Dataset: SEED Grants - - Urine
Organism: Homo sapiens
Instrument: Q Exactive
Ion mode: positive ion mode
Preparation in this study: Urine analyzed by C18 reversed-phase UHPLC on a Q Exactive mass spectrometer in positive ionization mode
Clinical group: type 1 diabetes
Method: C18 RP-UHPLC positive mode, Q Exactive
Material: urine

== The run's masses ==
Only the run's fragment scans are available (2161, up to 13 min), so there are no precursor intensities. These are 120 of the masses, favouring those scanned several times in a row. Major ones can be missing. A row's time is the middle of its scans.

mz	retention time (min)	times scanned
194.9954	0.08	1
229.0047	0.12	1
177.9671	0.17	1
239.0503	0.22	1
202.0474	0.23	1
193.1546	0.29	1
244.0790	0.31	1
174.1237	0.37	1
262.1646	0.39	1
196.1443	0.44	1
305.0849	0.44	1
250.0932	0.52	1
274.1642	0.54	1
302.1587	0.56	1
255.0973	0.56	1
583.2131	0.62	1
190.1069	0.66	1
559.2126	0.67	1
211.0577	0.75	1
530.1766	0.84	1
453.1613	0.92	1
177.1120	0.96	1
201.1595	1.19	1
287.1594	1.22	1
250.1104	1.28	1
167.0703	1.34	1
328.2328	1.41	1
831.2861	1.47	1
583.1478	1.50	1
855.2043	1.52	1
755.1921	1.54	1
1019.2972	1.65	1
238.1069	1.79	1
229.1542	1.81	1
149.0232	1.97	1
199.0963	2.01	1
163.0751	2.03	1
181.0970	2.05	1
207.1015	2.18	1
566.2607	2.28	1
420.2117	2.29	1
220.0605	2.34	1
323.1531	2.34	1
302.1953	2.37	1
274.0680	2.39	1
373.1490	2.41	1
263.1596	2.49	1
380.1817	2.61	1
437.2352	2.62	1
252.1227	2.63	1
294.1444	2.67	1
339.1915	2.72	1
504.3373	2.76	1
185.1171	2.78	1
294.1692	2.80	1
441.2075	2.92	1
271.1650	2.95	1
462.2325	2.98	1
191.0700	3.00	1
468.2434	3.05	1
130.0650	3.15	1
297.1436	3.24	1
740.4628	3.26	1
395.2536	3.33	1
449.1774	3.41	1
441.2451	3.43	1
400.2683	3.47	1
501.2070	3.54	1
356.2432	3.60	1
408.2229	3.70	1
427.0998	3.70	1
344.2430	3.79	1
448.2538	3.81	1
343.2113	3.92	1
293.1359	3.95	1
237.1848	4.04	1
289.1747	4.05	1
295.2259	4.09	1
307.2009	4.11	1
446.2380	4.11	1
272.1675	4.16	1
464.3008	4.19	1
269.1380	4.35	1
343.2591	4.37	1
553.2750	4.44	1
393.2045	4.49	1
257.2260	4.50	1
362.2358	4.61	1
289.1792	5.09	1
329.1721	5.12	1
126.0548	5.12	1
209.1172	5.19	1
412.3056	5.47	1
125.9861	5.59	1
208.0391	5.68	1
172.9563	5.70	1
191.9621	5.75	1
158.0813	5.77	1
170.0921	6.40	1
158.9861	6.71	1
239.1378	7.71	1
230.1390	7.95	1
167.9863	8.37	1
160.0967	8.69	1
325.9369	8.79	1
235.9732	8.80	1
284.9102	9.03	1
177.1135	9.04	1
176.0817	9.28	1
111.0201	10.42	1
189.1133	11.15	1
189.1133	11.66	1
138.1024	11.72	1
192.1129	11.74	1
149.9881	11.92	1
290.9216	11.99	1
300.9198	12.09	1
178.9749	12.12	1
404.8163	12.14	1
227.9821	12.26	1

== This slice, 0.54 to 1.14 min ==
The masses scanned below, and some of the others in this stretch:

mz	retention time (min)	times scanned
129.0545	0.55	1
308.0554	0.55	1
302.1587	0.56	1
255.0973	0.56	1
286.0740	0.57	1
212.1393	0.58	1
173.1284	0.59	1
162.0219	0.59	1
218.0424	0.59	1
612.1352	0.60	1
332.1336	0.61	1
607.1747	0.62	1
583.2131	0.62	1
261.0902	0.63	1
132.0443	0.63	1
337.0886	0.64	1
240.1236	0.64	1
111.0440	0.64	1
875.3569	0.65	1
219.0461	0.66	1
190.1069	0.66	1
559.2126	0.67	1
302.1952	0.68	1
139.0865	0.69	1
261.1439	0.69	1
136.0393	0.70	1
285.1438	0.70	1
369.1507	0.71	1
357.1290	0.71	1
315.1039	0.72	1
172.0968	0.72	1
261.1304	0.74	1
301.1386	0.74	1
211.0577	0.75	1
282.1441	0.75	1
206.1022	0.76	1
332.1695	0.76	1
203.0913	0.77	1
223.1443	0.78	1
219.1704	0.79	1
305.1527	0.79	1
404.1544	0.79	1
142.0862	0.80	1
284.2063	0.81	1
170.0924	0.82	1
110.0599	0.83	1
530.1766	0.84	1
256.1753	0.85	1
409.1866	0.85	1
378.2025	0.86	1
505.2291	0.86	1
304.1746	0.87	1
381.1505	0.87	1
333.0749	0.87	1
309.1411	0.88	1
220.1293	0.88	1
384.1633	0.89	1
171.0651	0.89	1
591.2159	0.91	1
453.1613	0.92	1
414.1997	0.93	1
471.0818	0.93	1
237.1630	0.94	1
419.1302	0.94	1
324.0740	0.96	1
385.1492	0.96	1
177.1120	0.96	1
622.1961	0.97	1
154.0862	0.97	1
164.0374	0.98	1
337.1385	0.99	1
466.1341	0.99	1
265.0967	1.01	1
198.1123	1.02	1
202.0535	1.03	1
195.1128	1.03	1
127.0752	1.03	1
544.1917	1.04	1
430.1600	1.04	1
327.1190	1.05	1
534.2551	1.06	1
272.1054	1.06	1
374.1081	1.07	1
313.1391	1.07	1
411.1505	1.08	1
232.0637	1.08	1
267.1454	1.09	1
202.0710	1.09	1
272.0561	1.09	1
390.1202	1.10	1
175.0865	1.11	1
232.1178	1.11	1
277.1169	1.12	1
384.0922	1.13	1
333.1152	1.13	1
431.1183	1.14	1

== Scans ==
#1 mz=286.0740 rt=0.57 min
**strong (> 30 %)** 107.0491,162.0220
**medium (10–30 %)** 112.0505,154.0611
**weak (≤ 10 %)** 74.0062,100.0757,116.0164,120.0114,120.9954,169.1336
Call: Peaks explained: 162.0220 C5H8NO3S+, 107.0491 C7H7O+. Likely formula C12H15NO5S ([M+H]+, ion C12H16NO5S+).

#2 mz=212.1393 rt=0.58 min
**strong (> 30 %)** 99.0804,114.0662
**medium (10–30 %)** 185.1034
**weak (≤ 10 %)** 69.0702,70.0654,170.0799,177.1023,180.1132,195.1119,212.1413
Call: Assigned ions: 180.1132 C9H14N3O+, 114.0662 C4H8N3O+, 99.0804 C6H11O+, 70.0654 C4H8N+. The ion is C10H18N3O2+.

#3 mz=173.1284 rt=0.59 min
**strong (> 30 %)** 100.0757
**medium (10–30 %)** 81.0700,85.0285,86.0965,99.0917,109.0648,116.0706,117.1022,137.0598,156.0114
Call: Assigned product ions: 100.0757 C5H10NO+, 99.0917 C5H11N2+. Likely formula C8H16N2O2 ([M+H]+, ion C8H17N2O2+).
Chance of each structure for C8H16N2O2 [M+H]+: N-(3-acetamidopropyl)propanamide, CCC(=O)NCCCNC(C)=O: 20%; CCC(=O)NCCCCNC=O (in silico): 13%; N-[2-(propanoylamino)ethyl]propanamide, CCC(=O)NCCNC(=O)CC: 5%; N-(4-acetamidobutyl)acetamide, CC(=O)NCCCCNC(C)=O: 4%; not listed: 58%

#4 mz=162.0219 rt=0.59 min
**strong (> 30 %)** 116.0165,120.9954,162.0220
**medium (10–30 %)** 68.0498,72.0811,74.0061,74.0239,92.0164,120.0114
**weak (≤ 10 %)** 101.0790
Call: Assigned ions: 120.9954 C3H5O3S+, 120.0114 C3H6NO2S+, 116.0165 C4H6NOS+, 74.0239 C2H4NO2+, 74.0061 C2H4NS+, 68.0498 C4H6N+. The ion is C5H8NO3S+.

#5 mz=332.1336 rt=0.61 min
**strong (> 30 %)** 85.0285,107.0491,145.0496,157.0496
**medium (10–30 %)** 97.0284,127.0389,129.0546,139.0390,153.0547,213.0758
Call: Assigned product ions: 157.0496 C7H9O4+, 145.0496 C6H9O4+, 107.0491 C7H7O+, 85.0285 C4H5O2+. The ion is C14H22NO8+.

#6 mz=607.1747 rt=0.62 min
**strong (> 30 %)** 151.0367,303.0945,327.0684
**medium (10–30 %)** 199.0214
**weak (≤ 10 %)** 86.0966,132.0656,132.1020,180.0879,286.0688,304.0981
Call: Small ions: 132.1020 C6H14NO2+, 132.0656 C5H10NO3+, 86.0966 C5H12N+.

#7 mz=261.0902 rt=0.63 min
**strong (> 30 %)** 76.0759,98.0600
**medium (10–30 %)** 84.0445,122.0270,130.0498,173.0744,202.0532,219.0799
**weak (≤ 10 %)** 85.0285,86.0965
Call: Assigned ions: 98.0600 C5H8NO+, 76.0759 C3H10NO+. Likely formula C10H16N2O4S ([M+H]+, ion C10H17N2O4S+).

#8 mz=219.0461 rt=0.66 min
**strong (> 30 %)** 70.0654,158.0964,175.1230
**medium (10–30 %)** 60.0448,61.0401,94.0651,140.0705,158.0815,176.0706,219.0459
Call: Unknown.

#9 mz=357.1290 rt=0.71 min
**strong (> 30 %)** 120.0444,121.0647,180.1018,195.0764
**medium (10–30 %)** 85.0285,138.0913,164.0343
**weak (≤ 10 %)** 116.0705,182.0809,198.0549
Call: Assigned product ions: 180.1018 C10H14NO2+, 121.0647 C8H9O+, 120.0444 C7H6NO+. Likely formula C15H20N2O8 ([M+H]+, ion C15H21N2O8+).
Chance of each structure for C15H20N2O8 [M+H]+: O=C(O)CNC(=O)c1ccccc1NC1OC(CO)C(O)C(O)C1O (in silico): 13%; O=C(O)CNC(=O)c1ccc(NC2OC(CO)C(O)C(O)C2O)cc1 (in silico): 3%; not listed: 84%

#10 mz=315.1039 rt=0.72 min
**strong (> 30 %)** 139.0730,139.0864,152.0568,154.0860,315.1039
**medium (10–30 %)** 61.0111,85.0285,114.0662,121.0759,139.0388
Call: Losses from the precursor: C6H8O6 to 139.0730. Small ions: 139.0388 C7H7O3+, 114.0662 C4H8N3O+, 85.0285 C4H5O2+.

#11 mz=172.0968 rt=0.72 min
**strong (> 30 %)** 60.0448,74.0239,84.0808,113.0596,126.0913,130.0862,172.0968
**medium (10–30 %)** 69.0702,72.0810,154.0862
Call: Peaks explained: 130.0862 C6H12NO2+, 84.0808 C5H10N+, 74.0239 C2H4NO2+, 60.0448 C2H6NO+. The ion is C8H14NO3+.

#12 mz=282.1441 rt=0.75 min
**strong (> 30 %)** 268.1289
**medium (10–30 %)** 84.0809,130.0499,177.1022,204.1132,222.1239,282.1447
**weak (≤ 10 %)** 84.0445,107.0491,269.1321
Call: Ranked ion formulas (unconfirmed): C13H20N3O4+, score 0.12. Losses from the precursor: C2H4O2 to 222.1239. Small ions: 130.0499 C5H8NO3+, 107.0491 C7H7O+, 84.0809 C5H10N+, 84.0445 C4H6NO+.

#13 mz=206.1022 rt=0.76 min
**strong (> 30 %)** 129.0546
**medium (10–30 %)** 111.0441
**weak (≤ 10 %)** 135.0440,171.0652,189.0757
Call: Fragments: 189.0757 C8H13O5+, 171.0652 C8H11O4+, 129.0546 C6H9O3+, 111.0441 C6H7O2+. The ion is C8H16NO5+.

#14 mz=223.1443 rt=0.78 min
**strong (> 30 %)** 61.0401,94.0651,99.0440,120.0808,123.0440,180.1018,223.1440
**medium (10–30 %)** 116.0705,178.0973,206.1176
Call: Fragment formulas: 120.0808 C8H10N+, 99.0440 C5H7O2+. Ion formula probably C12H19N2O2+.

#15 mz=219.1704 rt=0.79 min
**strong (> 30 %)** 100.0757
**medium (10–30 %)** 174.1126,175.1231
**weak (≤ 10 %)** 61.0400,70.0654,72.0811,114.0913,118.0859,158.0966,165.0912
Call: Fragment formulas: 174.1126 C8H16NO3+, 100.0757 C5H10NO+. Likely formula C10H19NO3 ([M+NH4]+, ion C10H23N2O3+).

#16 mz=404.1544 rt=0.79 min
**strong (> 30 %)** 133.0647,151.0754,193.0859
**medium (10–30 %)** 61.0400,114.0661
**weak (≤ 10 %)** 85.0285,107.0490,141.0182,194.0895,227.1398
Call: Small ions: 141.0182 C6H5O4+, 114.0661 C4H8N3O+, 107.0490 C7H7O+, 85.0285 C4H5O2+.

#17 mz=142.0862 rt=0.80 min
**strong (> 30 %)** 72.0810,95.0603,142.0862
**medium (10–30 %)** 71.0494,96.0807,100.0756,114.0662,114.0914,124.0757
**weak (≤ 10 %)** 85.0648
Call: Fragments: 114.0914 C6H12NO+, 72.0810 C4H10N+. The ion is C7H12NO2+.

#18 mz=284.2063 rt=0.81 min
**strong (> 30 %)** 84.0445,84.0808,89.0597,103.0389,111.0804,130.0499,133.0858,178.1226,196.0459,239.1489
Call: Ion formula probably C12H30NO6+. This scan alone may not settle the call.

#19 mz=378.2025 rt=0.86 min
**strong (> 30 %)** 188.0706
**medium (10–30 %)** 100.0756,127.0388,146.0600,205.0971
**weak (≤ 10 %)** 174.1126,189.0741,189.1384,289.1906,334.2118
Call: Ranked ion formulas (unconfirmed): C19H28N3O5+, score 0.58. If right, neutral C19H27N3O5, [M+H]+. Under C19H28N3O5+: peaks explained: 205.0971 C11H13N2O2+, 188.0706 C11H10NO2+, 127.0388 C6H7O3+, 100.0756 C5H10NO+.

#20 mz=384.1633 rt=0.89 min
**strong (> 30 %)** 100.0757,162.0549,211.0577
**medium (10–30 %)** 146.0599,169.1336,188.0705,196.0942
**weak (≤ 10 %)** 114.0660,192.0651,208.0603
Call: Small ions: 169.1336 C9H17N2O+, 114.0660 C4H8N3O+, 100.0757 C5H10NO+.

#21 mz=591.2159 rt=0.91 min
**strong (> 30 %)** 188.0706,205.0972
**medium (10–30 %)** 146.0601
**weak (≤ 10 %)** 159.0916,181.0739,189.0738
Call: Fragments: 205.0972 C11H13N2O2+, 188.0706 C11H10NO2+, 146.0601 C9H8NO+. Ion formula probably C28H35N2O12+.

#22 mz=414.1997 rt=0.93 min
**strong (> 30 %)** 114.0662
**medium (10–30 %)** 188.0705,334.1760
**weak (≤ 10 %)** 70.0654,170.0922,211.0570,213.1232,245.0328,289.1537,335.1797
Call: Ranked ion formulas (unconfirmed): C20H29N3NaO5+, score 0.09. Small ions: 170.0922 C7H12N3O2+, 114.0662 C4H8N3O+.

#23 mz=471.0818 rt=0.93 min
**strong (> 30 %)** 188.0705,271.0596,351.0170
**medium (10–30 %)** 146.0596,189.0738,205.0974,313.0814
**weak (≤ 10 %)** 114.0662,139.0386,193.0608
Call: Small ions: 139.0386 C7H7O3+, 114.0662 C4H8N3O+.

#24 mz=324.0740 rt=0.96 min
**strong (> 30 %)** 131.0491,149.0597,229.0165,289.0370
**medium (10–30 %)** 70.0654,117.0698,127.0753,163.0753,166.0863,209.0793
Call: Assigned ions: 289.0370 C11H13O7S+, 229.0165 C9H9O5S+, 131.0491 C9H7O+. The ion is C11H18NO8S+.

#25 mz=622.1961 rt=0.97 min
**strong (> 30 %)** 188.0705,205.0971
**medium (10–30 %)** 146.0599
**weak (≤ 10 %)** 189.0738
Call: No confident match or formula.

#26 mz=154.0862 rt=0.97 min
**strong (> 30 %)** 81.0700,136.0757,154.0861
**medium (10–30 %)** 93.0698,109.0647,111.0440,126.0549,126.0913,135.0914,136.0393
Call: Fragment formulas: 136.0757 C8H10NO+, 126.0913 C7H12NO+, 109.0647 C7H9O+, 81.0700 C6H9+. The ion is C8H12NO2+.

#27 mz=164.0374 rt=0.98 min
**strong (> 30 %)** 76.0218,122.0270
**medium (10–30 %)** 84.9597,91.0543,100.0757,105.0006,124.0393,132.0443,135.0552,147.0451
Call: Peaks explained: 122.0270 C3H8NO2S+, 105.0006 C3H5O2S+, 100.0757 C5H10NO+, 76.0218 C2H6NS+. Likely formula C5H9NO3S ([M+H]+, ion C5H10NO3S+).
Chance of each structure for C5H9NO3S [M+H]+: N-acetyl-l-cysteine, CC(=O)NC(CS)C(=O)O: 28%; S-Acetyl-Cysteine, CC(=O)SCC(N)C(=O)O: 8%; not listed: 64%

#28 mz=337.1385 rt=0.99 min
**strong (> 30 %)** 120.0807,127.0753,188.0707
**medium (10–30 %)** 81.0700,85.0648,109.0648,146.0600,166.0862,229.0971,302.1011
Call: Assigned ions: 188.0707 C11H10NO2+, 127.0753 C7H11O2+. Likely formula C16H20N2O6 ([M+H]+, ion C16H21N2O6+).

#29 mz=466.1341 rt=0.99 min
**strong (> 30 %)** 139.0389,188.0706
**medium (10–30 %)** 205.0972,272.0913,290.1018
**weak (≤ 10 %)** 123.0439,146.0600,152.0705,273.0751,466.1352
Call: Fragments: 290.1018 C15H16NO5+, 273.0751 C15H13O5+, 272.0913 C15H14NO4+, 188.0706 C11H10NO2+, 139.0389 C7H7O3+, 123.0439 C7H7O2+. Likely formula C21H23NO11 ([M+H]+, ion C21H24NO11+). Likely class: Flavonoids.

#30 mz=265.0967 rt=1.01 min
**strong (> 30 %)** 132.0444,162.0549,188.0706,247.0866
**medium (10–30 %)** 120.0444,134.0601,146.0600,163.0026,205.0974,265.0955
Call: Assigned product ions: 247.0866 C16H11N2O+, 188.0706 C11H10NO2+, 162.0549 C9H8NO2+, 132.0444 C8H6NO+. Likely formula C16H12N2O2 ([M+H]+, ion C16H13N2O2+).
Chance of each structure for C16H12N2O2 [M+H]+: 2-(3-oxo-1,2-dihydroindol-2-yl)-1,2-dihydroindol-3-one, O=C1c2ccccc2NC1C1Nc2ccccc2C1=O: 29%; 3-(2-oxo-1,3-dihydroindol-3-yl)-1,3-dihydroindol-2-one, O=C1Nc2ccccc2C1C1C(=O)Nc2ccccc21: 5%; 1-(3-oxo-1,2-dihydroindol-2-yl)-2H-indol-3-one, O=C1CN(C2Nc3ccccc3C2=O)c2ccccc21: 4%; not listed: 62%

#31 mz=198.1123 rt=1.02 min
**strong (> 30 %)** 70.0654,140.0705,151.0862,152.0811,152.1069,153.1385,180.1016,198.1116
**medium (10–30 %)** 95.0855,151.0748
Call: Assigned product ions: 180.1016 C10H14NO2+, 152.1069 C9H14NO+, 140.0705 C7H10NO2+, 70.0654 C4H8N+. The ion is C10H16NO3+.

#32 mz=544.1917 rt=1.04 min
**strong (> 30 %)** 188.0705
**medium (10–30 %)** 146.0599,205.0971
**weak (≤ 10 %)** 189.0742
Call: Ranked ion formulas (unconfirmed): C26H30N3O10+, score 0.15.

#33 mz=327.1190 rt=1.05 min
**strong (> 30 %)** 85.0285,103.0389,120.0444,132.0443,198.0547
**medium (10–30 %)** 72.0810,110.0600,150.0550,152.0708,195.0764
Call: Likely formula C14H18N2O7 ([M+H]+, ion C14H19N2O7+).

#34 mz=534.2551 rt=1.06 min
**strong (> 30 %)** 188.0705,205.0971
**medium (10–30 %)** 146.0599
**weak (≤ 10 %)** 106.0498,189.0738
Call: Fragments: 205.0971 C11H13N2O2+, 188.0705 C11H10NO2+, 146.0599 C9H8NO+, 106.0498 C3H8NO3+. The ion is C25H36N5O8+.

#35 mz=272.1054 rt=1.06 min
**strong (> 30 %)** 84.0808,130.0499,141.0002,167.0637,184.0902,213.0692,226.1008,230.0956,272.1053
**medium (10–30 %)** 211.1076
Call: Likely formula C11H17N3O3S ([M+H]+, ion C11H18N3O3S+).

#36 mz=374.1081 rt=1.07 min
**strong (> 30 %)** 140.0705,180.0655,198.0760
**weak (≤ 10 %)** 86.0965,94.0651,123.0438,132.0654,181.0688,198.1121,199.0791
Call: Fragment formulas: 198.1121 C10H16NO3+, 198.0760 C9H12NO4+, 180.0655 C9H10NO3+, 140.0705 C7H10NO2+. Likely formula C15H19NO10 ([M+H]+, ion C15H20NO10+). Likely class: Organooxygen compounds.

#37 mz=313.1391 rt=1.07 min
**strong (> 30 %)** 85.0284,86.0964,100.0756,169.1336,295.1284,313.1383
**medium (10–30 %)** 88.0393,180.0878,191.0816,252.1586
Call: Peaks explained: 295.1284 C14H19N2O5+, 191.0816 C10H11N2O2+, 169.1336 C9H17N2O+, 100.0756 C5H10NO+, 86.0964 C5H12N+, 85.0284 C4H5O2+. The ion is C14H21N2O6+.

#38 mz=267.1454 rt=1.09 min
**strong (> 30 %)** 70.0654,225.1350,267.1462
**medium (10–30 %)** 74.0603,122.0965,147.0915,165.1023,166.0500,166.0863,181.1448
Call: Peaks explained: 225.1350 C10H17N4O2+, 181.1448 C9H17N4+, 166.0863 C9H12NO2+, 147.0915 C9H11N2+, 122.0965 C8H12N+, 70.0654 C4H8N+. Formula C12H18N4O3 ([M+H]+), rings plus double bonds: 6. No structure assigned.

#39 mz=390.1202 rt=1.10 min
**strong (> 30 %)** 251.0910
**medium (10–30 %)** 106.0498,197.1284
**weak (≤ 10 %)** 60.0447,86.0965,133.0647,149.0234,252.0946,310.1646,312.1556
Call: Small ions: 106.0498 C3H8NO3+, 86.0965 C5H12N+.

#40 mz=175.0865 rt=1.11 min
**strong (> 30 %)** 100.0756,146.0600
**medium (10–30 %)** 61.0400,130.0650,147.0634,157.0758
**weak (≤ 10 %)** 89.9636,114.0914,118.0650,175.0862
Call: Peaks explained: 157.0758 C10H9N2+, 146.0600 C9H8NO+, 130.0650 C9H8N+. The ion is C10H11N2O+.

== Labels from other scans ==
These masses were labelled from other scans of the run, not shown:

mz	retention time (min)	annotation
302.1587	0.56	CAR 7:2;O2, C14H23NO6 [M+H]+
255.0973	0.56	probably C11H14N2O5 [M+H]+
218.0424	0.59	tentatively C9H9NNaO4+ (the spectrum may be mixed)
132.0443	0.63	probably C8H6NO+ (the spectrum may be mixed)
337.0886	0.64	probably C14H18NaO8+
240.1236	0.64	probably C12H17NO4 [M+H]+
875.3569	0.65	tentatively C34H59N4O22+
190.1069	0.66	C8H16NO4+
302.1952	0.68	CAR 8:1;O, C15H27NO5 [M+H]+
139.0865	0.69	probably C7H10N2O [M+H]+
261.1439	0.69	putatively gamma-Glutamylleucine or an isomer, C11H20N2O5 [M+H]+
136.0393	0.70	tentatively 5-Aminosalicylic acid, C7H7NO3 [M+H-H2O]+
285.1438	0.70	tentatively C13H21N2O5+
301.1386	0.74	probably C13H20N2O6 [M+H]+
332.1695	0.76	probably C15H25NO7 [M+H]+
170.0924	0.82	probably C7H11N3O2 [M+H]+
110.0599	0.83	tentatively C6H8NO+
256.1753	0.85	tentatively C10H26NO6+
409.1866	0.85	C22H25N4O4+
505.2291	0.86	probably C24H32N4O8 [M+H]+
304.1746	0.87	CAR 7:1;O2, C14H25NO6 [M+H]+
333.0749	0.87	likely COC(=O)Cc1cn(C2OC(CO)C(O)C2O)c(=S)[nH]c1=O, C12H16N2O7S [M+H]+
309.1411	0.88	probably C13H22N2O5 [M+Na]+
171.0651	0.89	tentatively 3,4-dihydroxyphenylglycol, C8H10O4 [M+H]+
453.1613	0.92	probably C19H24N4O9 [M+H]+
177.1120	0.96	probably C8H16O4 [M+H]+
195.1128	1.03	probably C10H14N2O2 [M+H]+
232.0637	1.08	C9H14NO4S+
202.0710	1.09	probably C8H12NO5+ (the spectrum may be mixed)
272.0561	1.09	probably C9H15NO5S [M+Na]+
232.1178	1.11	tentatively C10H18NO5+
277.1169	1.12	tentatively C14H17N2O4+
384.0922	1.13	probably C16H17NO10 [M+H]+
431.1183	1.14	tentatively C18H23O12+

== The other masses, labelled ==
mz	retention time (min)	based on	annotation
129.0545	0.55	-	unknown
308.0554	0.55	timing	probably [M+Na]+ of the molecule that gives 286.0740 (C12H15NO5S)
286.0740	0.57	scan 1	probably C12H15NO5S [M+H]+
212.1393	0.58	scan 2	C10H18N3O2+
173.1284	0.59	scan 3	probably C8H16N2O2 [M+H]+
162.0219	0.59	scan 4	C5H8NO3S+
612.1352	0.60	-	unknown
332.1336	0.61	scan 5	C14H22NO8+
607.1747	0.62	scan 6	unknown
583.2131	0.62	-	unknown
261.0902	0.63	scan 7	probably C10H16N2O4S [M+H]+
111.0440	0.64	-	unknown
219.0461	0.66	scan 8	unknown
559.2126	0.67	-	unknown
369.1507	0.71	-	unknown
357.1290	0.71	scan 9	probably C15H20N2O8 [M+H]+
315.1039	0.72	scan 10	unknown
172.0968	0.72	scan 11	C8H14NO3+
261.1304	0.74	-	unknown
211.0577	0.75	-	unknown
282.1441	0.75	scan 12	unknown
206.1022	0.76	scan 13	C8H16NO5+
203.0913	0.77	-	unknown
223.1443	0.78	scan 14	tentatively C12H19N2O2+
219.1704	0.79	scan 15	probably C10H19NO3 [M+NH4]+
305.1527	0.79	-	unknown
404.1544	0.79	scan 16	unknown
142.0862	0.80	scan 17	C7H12NO2+
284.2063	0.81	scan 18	tentatively C12H30NO6+
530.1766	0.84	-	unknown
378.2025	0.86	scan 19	unknown
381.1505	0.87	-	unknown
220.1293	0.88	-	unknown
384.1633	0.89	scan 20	unknown
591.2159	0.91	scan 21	tentatively C28H35N2O12+
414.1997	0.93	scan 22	unknown
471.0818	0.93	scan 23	unknown
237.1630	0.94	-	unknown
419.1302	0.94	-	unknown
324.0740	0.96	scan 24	C11H18NO8S+
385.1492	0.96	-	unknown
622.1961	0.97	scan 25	unknown
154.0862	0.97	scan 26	C8H12NO2+
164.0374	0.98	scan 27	probably C5H9NO3S [M+H]+
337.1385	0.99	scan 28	probably C16H20N2O6 [M+H]+
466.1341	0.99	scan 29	probably C21H23NO11 [M+H]+
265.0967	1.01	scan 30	probably C16H12N2O2 [M+H]+
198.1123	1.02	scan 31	C10H16NO3+
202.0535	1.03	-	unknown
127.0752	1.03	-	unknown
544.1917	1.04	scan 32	unknown
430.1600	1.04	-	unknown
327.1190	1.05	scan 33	probably C14H18N2O7 [M+H]+
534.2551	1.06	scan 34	C25H36N5O8+
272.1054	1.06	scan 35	probably C11H17N3O3S [M+H]+
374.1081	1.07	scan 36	probably C15H19NO10 [M+H]+
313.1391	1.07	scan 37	C14H21N2O6+
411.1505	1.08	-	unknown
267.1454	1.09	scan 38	probably C12H18N4O3 [M+H]+
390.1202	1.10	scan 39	unknown
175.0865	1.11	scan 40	C10H11N2O+
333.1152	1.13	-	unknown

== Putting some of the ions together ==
- At 0.57 min, 2 masses probably come from one molecule, C12H15NO5S: 286.0740 [M+H]+ and 308.0554 [M+Na]+.